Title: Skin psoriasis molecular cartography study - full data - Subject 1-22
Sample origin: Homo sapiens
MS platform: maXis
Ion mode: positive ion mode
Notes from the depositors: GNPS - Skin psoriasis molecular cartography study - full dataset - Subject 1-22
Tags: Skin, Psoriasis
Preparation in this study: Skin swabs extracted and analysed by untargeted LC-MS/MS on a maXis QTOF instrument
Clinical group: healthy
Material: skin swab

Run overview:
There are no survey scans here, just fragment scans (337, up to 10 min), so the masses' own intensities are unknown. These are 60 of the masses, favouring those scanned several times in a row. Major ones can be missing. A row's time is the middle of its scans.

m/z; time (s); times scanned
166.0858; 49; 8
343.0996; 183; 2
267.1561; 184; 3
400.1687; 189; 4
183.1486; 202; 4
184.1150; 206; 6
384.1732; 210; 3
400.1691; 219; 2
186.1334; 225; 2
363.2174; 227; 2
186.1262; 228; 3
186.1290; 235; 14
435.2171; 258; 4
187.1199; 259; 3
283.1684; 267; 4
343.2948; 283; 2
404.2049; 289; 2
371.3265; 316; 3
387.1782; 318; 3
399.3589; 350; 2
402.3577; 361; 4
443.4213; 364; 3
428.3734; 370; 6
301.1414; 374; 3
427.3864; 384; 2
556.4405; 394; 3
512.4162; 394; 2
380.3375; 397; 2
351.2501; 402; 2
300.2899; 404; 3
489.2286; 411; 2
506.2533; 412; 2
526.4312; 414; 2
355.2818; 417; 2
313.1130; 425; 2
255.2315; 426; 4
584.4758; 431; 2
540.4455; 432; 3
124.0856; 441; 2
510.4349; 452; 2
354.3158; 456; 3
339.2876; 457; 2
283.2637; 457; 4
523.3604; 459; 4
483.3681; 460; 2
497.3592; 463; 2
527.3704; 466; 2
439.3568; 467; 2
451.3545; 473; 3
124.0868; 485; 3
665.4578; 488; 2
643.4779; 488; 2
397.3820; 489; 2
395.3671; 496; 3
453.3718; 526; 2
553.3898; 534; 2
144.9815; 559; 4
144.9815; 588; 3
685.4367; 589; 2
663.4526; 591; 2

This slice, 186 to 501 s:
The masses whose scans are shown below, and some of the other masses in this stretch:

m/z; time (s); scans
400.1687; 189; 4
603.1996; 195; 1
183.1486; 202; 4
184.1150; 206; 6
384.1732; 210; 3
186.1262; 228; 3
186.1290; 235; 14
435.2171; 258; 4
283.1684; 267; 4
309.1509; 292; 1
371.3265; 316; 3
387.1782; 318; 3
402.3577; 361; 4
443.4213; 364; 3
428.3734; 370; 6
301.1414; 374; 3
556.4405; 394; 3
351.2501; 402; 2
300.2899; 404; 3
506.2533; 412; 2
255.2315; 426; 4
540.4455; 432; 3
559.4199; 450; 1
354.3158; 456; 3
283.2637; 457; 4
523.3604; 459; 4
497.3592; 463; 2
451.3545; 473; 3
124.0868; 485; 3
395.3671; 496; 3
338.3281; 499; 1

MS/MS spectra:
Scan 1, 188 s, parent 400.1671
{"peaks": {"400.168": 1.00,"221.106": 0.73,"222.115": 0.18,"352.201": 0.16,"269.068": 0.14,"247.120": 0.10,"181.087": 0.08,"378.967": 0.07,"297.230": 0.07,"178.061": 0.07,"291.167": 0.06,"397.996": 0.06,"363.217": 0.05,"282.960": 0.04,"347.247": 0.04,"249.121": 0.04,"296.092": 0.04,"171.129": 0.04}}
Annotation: Best structure, with high confidence: Quetiapine Sulfoxide, [O-][S+]1c2ccccc2N=C(N2CCN(CCOCCO)CC2)c2ccccc21 (C21H25N3O3S, [M+H]+).
Peak formulas, by exact mass: 400.168: precursor; 352.201: C21H26N3O2+ (loss of OS); 247.120: C14H17NO3+•; 222.115: C9H20NO3S+ (loss of C12H6N2); 221.106: C15H13N2+ (loss of C6H13NO3S); 181.087: C10H13O3+; 178.061: C8H8N3O2+
Ranked candidates for C21H25N3O3S [M+H]+: Quetiapine Sulfoxide, [O-][S+]1c2ccccc2N=C(N2CCN(CCOCCO)CC2)c2ccccc21: 1.00; none of these: 0.00

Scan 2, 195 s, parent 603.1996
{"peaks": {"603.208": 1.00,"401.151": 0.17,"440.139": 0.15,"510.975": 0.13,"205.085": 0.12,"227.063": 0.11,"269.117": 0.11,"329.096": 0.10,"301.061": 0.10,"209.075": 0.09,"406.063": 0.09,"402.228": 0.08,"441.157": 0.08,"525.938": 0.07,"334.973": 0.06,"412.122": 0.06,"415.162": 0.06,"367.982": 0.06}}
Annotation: Ion formula probably C28H36NaO13+. A better scan would help confirm this.

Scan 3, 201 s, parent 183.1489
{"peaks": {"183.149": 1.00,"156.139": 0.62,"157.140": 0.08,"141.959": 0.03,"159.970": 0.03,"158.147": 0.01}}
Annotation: Likely formula C10H18N2O ([M+H]+, ion C10H19N2O+).
Peak formulas, by exact mass: 183.149: precursor; 156.139: C9H18NO+ (loss of HCN)

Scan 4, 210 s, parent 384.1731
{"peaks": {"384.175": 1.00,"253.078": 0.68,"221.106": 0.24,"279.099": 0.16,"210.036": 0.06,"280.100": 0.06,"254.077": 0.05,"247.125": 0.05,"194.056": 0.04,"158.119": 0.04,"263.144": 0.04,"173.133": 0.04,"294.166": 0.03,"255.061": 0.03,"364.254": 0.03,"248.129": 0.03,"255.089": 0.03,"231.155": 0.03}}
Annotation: C21H25N3O2S, [M+H]+: Quetiapine or an isomer (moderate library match). OCCOCCN1CCN(C2=Nc3ccccc3Sc3ccccc32)CC1.
Peak formulas, by exact mass: 384.175: precursor; 279.099: C16H13N3O2+•; 253.078: C15H13N2S+ (loss of C6H13NO2); 247.125: C14H19N2S+ (loss of C7H7NO2); 221.106: C15H13N2+ (loss of C6H13NO2S); 210.036: C13H8NS+ (loss of C8H18N2O2)

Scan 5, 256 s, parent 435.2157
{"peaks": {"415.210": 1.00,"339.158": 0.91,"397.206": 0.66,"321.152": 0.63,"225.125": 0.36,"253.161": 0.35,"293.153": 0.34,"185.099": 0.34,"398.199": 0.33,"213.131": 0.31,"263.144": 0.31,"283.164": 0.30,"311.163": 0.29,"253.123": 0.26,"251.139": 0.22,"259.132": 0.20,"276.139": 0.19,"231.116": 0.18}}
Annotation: Likely formula C24H31FO6 ([M+H]+, ion C24H32FO6+).
Peak formulas, by exact mass: 415.210: C24H31O6+ (loss of HF); 293.153: C17H22FO3+ (loss of C7H10O3); 263.144: C16H20FO2+ (loss of C8H12O4); 259.132: C16H19O3+ (loss of C8H13FO3); 253.161: C15H22FO2+ (loss of C9H10O4)

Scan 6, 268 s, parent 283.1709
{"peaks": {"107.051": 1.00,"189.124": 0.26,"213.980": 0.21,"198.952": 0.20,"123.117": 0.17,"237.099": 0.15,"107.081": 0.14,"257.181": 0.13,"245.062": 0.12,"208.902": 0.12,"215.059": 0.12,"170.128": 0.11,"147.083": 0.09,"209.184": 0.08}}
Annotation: Composition C19H23O2+; not identified further. A better scan would help confirm this. Some main peaks are unassigned, so the spectrum may be mixed.

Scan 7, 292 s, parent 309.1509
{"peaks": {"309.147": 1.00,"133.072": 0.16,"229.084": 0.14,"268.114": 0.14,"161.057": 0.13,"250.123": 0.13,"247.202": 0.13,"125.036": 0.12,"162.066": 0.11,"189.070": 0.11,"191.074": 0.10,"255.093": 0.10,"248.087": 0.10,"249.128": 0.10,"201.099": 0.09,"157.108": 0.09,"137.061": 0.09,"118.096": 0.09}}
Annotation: Composition C20H21O3+; not identified further. A better scan would help confirm this.

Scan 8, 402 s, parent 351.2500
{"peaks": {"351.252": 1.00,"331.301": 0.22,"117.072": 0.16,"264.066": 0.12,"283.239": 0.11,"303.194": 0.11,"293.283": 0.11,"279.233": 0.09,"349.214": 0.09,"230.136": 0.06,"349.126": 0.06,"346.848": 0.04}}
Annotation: Composition C19H36NaO4+; not identified further. This ion alone may not settle the call.

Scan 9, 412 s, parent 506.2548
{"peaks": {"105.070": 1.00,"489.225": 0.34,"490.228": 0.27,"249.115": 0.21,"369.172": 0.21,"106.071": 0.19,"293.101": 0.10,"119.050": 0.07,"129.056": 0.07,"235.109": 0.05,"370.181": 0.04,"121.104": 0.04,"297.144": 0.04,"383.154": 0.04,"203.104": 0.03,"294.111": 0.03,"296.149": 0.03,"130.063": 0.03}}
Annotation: Composition C30H36NO6+; not identified further.
Peak formulas, by exact mass: 489.225: C30H33O6+ (loss of NH3); 370.181: C25H24NO2+ (loss of C5H12O4); 293.101: C15H17O6+; 249.115: C17H15NO+•; 105.070: C8H9+

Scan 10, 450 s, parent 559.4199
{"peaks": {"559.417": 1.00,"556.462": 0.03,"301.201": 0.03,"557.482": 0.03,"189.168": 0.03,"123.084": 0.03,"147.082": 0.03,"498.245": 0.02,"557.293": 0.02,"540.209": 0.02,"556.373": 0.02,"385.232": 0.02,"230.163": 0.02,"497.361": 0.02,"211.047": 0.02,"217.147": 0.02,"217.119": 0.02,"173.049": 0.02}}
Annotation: Ion formula probably C29H60NaO8+. This ion alone may not settle the call.

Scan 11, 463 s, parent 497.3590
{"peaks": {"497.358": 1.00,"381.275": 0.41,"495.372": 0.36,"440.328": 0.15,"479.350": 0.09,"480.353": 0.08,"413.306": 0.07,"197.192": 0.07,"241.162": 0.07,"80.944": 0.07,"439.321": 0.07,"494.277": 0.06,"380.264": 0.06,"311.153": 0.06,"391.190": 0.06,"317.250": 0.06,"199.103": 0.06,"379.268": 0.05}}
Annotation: Mass differences fit H2O to 479.350. Formula: undetermined. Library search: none.

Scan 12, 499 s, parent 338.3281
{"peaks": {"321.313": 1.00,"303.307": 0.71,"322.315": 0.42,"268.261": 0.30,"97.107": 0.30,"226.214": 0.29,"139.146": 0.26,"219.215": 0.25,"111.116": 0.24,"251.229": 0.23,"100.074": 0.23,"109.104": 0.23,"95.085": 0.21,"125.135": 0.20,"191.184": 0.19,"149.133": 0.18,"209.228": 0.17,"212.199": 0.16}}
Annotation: By mass alone: 111.116 C8H15+. Formula: undetermined. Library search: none.

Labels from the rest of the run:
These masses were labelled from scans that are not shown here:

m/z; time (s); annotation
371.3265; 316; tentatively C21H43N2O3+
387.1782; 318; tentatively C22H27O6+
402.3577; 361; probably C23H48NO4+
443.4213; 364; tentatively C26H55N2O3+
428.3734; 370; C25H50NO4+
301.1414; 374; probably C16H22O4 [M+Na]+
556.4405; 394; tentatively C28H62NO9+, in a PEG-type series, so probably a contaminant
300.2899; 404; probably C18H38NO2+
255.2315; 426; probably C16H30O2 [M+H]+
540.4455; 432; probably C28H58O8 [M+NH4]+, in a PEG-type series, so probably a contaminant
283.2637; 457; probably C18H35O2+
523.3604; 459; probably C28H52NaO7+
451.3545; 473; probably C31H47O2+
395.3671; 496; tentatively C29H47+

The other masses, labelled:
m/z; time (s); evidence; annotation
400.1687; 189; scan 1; Quetiapine Sulfoxide, C21H25N3O3S [M+H]+
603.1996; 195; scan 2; tentatively C28H36NaO13+
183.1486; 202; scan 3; probably C10H18N2O [M+H]+
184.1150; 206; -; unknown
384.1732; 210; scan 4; tentatively Quetiapine or an isomer, C21H25N3O2S [M+H]+
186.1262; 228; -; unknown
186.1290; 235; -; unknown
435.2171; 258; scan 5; probably C24H31FO6 [M+H]+
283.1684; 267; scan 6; probably C19H23O2+ (the spectrum may be mixed)
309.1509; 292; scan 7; probably C20H21O3+
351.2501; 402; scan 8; probably C19H36NaO4+
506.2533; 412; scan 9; C30H36NO6+
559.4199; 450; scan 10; tentatively C29H60NaO8+
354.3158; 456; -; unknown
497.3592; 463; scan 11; unknown
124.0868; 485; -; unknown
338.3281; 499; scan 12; unknown